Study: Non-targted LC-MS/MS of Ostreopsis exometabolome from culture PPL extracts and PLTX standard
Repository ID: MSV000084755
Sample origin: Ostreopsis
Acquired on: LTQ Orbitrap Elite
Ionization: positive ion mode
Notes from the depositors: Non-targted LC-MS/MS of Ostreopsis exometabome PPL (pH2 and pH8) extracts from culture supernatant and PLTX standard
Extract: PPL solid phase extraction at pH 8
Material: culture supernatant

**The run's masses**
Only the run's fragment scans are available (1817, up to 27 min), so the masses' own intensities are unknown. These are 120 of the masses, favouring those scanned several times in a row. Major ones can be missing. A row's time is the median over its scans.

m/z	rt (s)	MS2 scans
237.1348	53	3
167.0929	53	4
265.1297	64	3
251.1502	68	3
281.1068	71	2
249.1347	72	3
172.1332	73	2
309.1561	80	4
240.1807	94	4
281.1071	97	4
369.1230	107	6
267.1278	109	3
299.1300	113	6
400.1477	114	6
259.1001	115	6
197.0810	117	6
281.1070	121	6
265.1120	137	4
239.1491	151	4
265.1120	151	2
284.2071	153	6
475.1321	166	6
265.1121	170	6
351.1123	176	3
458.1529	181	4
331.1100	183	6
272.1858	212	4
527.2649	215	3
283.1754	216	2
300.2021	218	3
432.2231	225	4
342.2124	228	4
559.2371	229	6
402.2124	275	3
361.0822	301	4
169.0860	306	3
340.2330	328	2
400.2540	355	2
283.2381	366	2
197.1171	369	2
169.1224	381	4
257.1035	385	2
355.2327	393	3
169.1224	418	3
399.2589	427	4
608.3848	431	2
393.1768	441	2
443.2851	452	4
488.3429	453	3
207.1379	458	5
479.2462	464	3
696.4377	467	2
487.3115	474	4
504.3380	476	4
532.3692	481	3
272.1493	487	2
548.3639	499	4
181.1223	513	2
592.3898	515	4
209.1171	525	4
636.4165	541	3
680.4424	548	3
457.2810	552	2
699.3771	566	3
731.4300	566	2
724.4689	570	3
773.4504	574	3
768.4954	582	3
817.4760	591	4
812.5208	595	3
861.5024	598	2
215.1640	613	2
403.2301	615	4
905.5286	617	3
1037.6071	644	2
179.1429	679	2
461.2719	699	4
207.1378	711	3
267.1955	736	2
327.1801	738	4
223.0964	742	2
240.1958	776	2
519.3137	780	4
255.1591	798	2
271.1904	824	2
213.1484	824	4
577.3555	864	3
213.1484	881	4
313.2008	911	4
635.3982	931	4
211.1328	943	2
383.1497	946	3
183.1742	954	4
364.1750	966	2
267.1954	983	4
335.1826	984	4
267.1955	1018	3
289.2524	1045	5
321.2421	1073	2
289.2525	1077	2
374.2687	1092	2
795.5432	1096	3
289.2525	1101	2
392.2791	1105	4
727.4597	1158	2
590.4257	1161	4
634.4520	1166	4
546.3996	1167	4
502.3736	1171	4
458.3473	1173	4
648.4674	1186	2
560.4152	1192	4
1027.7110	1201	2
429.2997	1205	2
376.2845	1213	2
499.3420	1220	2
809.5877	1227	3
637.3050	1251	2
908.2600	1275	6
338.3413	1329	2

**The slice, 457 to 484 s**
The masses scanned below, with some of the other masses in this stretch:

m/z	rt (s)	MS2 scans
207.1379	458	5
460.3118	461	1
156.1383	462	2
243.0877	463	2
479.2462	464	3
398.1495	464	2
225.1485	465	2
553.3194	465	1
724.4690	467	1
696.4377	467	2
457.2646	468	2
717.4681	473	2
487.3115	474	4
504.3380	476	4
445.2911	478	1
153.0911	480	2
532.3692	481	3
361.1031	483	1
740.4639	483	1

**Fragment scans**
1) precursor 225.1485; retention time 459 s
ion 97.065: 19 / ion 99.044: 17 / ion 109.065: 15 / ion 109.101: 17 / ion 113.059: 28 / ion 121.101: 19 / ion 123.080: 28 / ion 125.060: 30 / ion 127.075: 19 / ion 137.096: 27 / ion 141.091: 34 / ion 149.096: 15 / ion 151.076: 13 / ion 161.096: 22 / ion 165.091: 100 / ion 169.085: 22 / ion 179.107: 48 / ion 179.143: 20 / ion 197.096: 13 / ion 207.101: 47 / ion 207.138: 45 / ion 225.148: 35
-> C13H21O3+; most likely C13H20O3 as [M+H]+. No structure assigned.
Fragment ions:
- 225.148 = C13H21O3+ precursor
- 207.138 = C13H19O2+ loss of H2O
- 179.143 = C12H19O+ loss of CH2O2
- 179.107 = C11H15O2+ loss of C2H6O
- 169.085 = C9H13O3+ loss of C4H8
- 165.091 = C10H13O2+ loss of C3H8O
- 161.096 = C11H13O+
- 151.076 = C9H11O2+ loss of C4H10O
- 149.096 = C10H13O+ loss of C3H8O2
- 141.091 = C8H13O2+ loss of C5H8O
- 137.096 = C9H13O+ loss of C4H8O2
- 127.075 = C7H11O2+ loss of C6H10O
- 125.060 = C7H9O2+
- 123.080 = C8H11O+
- 121.101 = C9H13+
- 113.059 = C6H9O2+
- 109.101 = C8H13+
- 109.065 = C7H9O+
- 99.044 = C5H7O2+
- 97.065 = C6H9O+

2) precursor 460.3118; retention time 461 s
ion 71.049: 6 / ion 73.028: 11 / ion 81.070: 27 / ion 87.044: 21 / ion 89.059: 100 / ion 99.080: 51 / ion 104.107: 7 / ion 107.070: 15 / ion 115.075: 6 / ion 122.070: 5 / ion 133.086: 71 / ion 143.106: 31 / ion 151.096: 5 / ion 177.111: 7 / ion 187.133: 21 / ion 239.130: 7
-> C20H46NO10+; most likely C20H42O10 as [M+NH4]+. No structure assigned. Likely class: Organooxygen compounds.
Fragment ions:
- 187.133 = C10H19O3+
- 177.111 = C8H17O4+
- 151.096 = C6H15O4+
- 143.106 = C8H15O2+
- 133.086 = C6H13O3+
- 115.075 = C6H11O2+
- 107.070 = C4H11O3+
- 99.080 = C6H11O+
- 89.059 = C4H9O2+
- 87.044 = C4H7O2+
- 81.070 = C6H9+
- 73.028 = C3H5O2+
- 71.049 = C4H7O+

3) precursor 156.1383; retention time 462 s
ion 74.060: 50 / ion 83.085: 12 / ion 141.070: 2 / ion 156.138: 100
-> C9H18NO+; most likely C9H17NO as [M+H]+. No structure assigned.
Ranked candidates for C9H17NO [M+H]+:
- N-cyclohexylpropanamide, CCC(=O)NC1CCCCC1 0.48
- other 0.52
Fragment ions:
- 156.138 = C9H18NO+ precursor
- 83.085 = C6H11+ loss of C3H7NO
- 74.060 = C3H8NO+ loss of C6H10

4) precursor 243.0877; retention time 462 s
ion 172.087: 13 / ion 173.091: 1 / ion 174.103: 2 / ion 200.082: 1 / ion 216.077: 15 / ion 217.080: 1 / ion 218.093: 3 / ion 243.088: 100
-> lumichrome, C12H10N4O2, [M+H]+, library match (level 2). SMILES Cc1cc2nc3[nH]c(=O)[nH]c(=O)c3nc2cc1C. (Pteridines and derivatives).
Fragment ions:
- 243.088 = C12H11N4O2+ precursor
- 216.077 = C11H10N3O2+ loss of HCN
- 200.082 = C11H10N3O+ loss of HNCO
- 172.087 = C10H10N3+ loss of C2HNO2

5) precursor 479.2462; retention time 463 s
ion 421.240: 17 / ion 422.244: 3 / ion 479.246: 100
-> C20H40NaO11+; most likely C20H40O11 as [M+Na]+. No structure assigned. Likely class: Carboxylic acids and derivatives. Another ion of the same compound would help confirm this.
Fragment ions:
- 479.246 = C20H40NaO11+ precursor
- 421.240 = C18H38NaO9+ loss of C2H2O2

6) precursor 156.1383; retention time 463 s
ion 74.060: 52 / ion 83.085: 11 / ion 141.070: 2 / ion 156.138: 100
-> C9H18NO+; most likely C9H17NO as [M+H]+. No structure assigned.
Ranked candidates for C9H17NO [M+H]+:
- N-cyclohexylpropanamide, CCC(=O)NC1CCCCC1 0.48
- other 0.52
Fragment ions:
- 156.138 = C9H18NO+ precursor
- 83.085 = C6H11+ loss of C3H7NO
- 74.060 = C3H8NO+ loss of C6H10

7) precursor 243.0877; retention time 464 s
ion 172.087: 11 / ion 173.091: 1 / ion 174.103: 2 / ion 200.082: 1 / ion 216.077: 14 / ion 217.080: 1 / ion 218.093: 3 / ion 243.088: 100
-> [M+H]+, C12H10N4O2, Cc1cc2nc3[nH]c(=O)[nH]c(=O)c3nc2cc1C, lumichrome [level 2]. Class: Organoheterocyclic compounds / Pteridines and derivatives.
Fragment ions:
- 243.088 = C12H11N4O2+ precursor
- 216.077 = C11H10N3O2+ loss of HCN
- 200.082 = C11H10N3O+ loss of HNCO
- 172.087 = C10H10N3+ loss of C2HNO2

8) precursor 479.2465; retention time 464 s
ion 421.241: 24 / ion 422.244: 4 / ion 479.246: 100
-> C20H40NaO11+; most likely C20H40O11 as [M+Na]+. No structure assigned. Likely class: Carboxylic acids and derivatives. Another ion of the same compound would help confirm this.
Fragment ions:
- 479.246 = C20H40NaO11+ precursor
- 421.241 = C18H38NaO9+ loss of C2H2O2

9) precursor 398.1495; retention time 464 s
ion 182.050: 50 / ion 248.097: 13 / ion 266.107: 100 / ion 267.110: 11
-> [M+H]+ of C16H23N5O5S, probably 2-Methylthioribosyl-trans-zeatin, CSc1nc(NCC=C(C)CO)c2ncn(C3OC(CO)C(O)C3O)c2n1.
Ranked candidates for C16H23N5O5S [M+H]+:
- 2-Methylthioribosyl-trans-zeatin, CSc1nc(NCC=C(C)CO)c2ncn(C3OC(CO)C(O)C3O)c2n1 0.71
- other 0.29
Fragment ions:
- 266.107 = C11H16N5OS+ (*n1cnc2c(NCC=C(C)CO)nc(SC)nc21)
- 248.097 = C11H14N5S+
- 182.050 = C6H8N5S+

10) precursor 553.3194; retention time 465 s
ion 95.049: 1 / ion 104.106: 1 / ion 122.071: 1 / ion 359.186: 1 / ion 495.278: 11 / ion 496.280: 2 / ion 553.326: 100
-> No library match. No formula scored well. Low-mass fragments fit 122.071 C6H8N3+, 104.106 C5H14NO+, 95.049 C6H7O+.

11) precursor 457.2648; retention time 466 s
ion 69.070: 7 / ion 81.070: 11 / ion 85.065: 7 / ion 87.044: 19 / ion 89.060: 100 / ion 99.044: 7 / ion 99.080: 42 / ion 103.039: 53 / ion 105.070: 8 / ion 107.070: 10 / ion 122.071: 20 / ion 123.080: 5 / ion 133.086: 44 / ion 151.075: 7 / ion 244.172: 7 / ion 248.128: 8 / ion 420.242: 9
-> Comes out with scan 5, and the two masses fit one molecule, C20H40O11, as [M+Na]+ there and [M+H]+ here. So this ion is probably C20H41O11+.
Fragment ions:
- 151.075 = C9H11O2+
- 133.086 = C6H13O3+
- 123.080 = C8H11O+
- 122.071 = C8H10O+•
- 107.070 = C4H11O3+
- 105.070 = C8H9+
- 103.039 = C4H7O3+
- 99.080 = C6H11O+
- 99.044 = C5H7O2+
- 89.060 = C4H9O2+
- 87.044 = C4H7O2+
- 85.065 = C5H9O+
- 81.070 = C6H9+
- 69.070 = C5H9+

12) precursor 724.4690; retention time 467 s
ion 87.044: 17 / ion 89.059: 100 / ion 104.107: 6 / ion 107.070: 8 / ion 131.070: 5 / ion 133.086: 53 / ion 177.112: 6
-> Best ion formula, uncertain: C32H70NO16+.
Ranked candidates for C32H66O16 [M+NH4]+:
- OCCOCCOCCOCCOCCOCCOCCOCCCCOCCOCCOCCOCCOCCOCCOCCO (in silico) 0.11
- CCOCCOCCOCCOCCOCCOCCOCCOCCOCCOCCOCCOCCOCCOCCOCCO 0.04
- other 0.85
Fragment ions:
- 177.112 = C8H17O4+
- 133.086 = C6H13O3+
- 131.070 = C6H11O3+
- 107.070 = C4H11O3+
- 89.059 = C4H9O2+
- 87.044 = C4H7O2+

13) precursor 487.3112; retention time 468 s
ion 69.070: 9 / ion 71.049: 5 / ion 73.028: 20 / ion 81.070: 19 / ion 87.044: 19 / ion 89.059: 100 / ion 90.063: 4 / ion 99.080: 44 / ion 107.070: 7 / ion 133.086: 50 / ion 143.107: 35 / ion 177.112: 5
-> Composition C22H47O11+; not identified further. Likely class: Organooxygen compounds.
Fragment ions:
- 177.112 = C8H17O4+
- 143.107 = C8H15O2+
- 133.086 = C6H13O3+
- 107.070 = C4H11O3+
- 99.080 = C6H11O+
- 89.059 = C4H9O2+
- 87.044 = C4H7O2+
- 81.070 = C6H9+
- 73.028 = C3H5O2+
- 71.049 = C4H7O+
- 69.070 = C5H9+

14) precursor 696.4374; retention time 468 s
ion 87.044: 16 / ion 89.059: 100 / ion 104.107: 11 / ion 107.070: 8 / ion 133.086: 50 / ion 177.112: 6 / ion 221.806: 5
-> [M+NH4]+ of C30H62O16, probably HO-PEG15-OH, OCCOCCOCCOCCOCCOCCOCCOCCOCCOCCOCCOCCOCCOCCOCCO. Likely class: Organooxygen compounds.
Ranked candidates for C30H62O16 [M+NH4]+:
- HO-PEG15-OH, OCCOCCOCCOCCOCCOCCOCCOCCOCCOCCOCCOCCOCCOCCOCCO 0.87
- other 0.13
Fragment ions:
- 177.112 = C8H17O4+ (*CCOCCOCCOCCO)
- 133.086 = C6H13O3+ (*CCOCCOCCO)
- 107.070 = C4H11O3+ (*OCCOCCO)
- 89.059 = C4H9O2+ (*CCOCCO)
- 87.044 = C4H7O2+

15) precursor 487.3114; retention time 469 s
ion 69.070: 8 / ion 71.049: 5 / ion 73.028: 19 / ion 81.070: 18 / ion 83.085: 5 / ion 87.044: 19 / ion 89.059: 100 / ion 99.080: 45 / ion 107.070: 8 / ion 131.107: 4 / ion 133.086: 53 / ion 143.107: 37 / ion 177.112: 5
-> Composition C22H47O11+; not identified further. Likely class: Organooxygen compounds.
Fragment ions:
- 177.112 = C8H17O4+
- 143.107 = C8H15O2+
- 133.086 = C6H13O3+
- 131.107 = C7H15O2+
- 107.070 = C4H11O3+
- 99.080 = C6H11O+
- 89.059 = C4H9O2+
- 87.044 = C4H7O2+
- 83.085 = C6H11+
- 81.070 = C6H9+
- 73.028 = C3H5O2+
- 71.049 = C4H7O+
- 69.070 = C5H9+

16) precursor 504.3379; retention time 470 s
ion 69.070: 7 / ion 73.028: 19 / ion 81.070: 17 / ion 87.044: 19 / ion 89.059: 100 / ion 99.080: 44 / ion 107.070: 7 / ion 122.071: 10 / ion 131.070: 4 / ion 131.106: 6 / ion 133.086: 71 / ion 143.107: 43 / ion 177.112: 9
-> C22H50NO11+; most likely C22H46O11 as [M+NH4]+. No structure assigned. Likely class: Organooxygen compounds.
Fragment ions:
- 177.112 = C8H17O4+
- 143.107 = C8H15O2+
- 133.086 = C6H13O3+
- 131.106 = C7H15O2+
- 131.070 = C6H11O3+
- 107.070 = C4H11O3+
- 99.080 = C6H11O+
- 89.059 = C4H9O2+
- 87.044 = C4H7O2+
- 81.070 = C6H9+
- 73.028 = C3H5O2+
- 69.070 = C5H9+

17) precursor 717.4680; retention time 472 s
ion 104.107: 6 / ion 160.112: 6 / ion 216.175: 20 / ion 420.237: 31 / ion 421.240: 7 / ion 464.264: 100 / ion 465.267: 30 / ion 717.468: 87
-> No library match. No formula scored well. Low-mass fragments fit 160.112 C11H14N+, 104.107 C5H14NO+.

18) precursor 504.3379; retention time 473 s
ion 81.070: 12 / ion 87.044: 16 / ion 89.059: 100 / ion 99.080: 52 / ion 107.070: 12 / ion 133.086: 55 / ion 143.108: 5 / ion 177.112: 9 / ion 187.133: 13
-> C22H50NO11+; most likely C22H46O11 as [M+NH4]+. No structure assigned. Likely class: Organooxygen compounds.
Fragment ions:
- 187.133 = C10H19O3+
- 177.112 = C8H17O4+
- 133.086 = C6H13O3+
- 107.070 = C4H11O3+
- 99.080 = C6H11O+
- 89.059 = C4H9O2+
- 87.044 = C4H7O2+
- 81.070 = C6H9+

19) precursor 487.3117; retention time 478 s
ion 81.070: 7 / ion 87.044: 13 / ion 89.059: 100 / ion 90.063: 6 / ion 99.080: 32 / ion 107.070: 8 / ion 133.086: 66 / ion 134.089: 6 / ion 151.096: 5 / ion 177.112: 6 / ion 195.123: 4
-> Comes out with scan 16, and the two masses fit one molecule, C22H46O11, as [M+NH4]+ there and [M+H]+ here. So this ion is probably C22H47O11+.
Fragment ions:
- 195.123 = C8H19O5+
- 177.112 = C8H17O4+
- 151.096 = C6H15O4+
- 133.086 = C6H13O3+
- 107.070 = C4H11O3+
- 99.080 = C6H11O+
- 89.059 = C4H9O2+
- 87.044 = C4H7O2+
- 81.070 = C6H9+

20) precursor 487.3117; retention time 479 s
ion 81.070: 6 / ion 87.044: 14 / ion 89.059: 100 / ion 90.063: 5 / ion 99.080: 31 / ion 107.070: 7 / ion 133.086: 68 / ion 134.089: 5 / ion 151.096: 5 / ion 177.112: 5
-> Elutes with scan 16, and the two masses fit one molecule, C22H46O11, as [M+NH4]+ there and [M+H]+ here. The ion is then C22H47O11+.
Fragment ions:
- 177.112 = C8H17O4+
- 151.096 = C6H15O4+
- 133.086 = C6H13O3+
- 107.070 = C4H11O3+
- 99.080 = C6H11O+
- 89.059 = C4H9O2+
- 87.044 = C4H7O2+
- 81.070 = C6H9+

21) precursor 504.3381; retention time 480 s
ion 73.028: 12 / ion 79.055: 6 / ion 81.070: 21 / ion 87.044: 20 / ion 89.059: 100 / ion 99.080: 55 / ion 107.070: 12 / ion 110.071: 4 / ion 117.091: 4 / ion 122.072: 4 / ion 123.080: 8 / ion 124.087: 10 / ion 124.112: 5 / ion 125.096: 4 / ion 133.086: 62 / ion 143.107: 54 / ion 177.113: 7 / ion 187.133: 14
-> C22H50NO11+; most likely C22H46O11 as [M+NH4]+. No structure assigned. Likely class: Organooxygen compounds.
Fragment ions:
- 187.133 = C10H19O3+
- 177.113 = C8H17O4+
- 143.107 = C8H15O2+
- 133.086 = C6H13O3+
- 125.096 = C8H13O+
- 123.080 = C8H11O+
- 117.091 = C6H13O2+
- 107.070 = C4H11O3+
- 99.080 = C6H11O+
- 89.059 = C4H9O2+
- 87.044 = C4H7O2+
- 81.070 = C6H9+
- 79.055 = C6H7+
- 73.028 = C3H5O2+

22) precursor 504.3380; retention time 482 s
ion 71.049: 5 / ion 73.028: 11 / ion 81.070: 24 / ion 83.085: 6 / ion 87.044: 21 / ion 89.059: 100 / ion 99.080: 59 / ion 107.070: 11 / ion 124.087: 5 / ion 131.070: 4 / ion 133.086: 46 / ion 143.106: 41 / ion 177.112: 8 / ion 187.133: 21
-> C22H50NO11+; most likely C22H46O11 as [M+NH4]+. No structure assigned. Likely class: Organooxygen compounds.
Fragment ions:
- 187.133 = C10H19O3+
- 177.112 = C8H17O4+
- 143.106 = C8H15O2+
- 133.086 = C6H13O3+
- 131.070 = C6H11O3+
- 107.070 = C4H11O3+
- 99.080 = C6H11O+
- 89.059 = C4H9O2+
- 87.044 = C4H7O2+
- 83.085 = C6H11+
- 81.070 = C6H9+
- 73.028 = C3H5O2+
- 71.049 = C4H7O+

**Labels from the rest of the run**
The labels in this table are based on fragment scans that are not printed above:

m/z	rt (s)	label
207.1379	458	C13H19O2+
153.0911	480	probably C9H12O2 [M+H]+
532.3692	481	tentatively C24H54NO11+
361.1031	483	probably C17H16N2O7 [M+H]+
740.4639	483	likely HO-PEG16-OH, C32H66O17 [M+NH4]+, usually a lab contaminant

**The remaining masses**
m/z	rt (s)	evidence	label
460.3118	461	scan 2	probably C20H42O10 [M+NH4]+, in a PEG-type series, so probably a contaminant
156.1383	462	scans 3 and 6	probably C9H17NO [M+H]+
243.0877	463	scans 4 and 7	putatively lumichrome, C12H10N4O2 [M+H]+
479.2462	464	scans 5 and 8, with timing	probably [M+Na]+ of the molecule that gives 457.2646 (C20H40O11)
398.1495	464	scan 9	likely 2-Methylthioribosyl-trans-zeatin, C16H23N5O5S [M+H]+
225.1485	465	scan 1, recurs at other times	probably C13H20O3 [M+H]+ (perhaps background, or a peak's tail)
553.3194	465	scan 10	unknown
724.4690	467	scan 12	tentatively C32H70NO16+
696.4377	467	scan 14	likely HO-PEG15-OH, C30H62O16 [M+NH4]+, usually a lab contaminant
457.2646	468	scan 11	probably C20H40O11 [M+H]+
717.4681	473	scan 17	unknown
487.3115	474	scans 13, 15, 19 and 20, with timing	probably [M+H]+ of the molecule that gives 504.3380 (C22H46O11), in a PEG-type series, so probably a contaminant
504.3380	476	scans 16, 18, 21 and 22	probably C22H46O11 [M+NH4]+, in a PEG-type series, so probably a contaminant
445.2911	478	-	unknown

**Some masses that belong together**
- At 468 s, 2 masses probably come from one molecule, C20H40O11: 457.2646 [M+H]+ and 479.2462 [M+Na]+.
- At 476 s, 2 masses probably come from one molecule, C22H46O11, in a PEG-type series, so probably a contaminant: 504.3380 [M+NH4]+ and 487.3115 [M+H]+.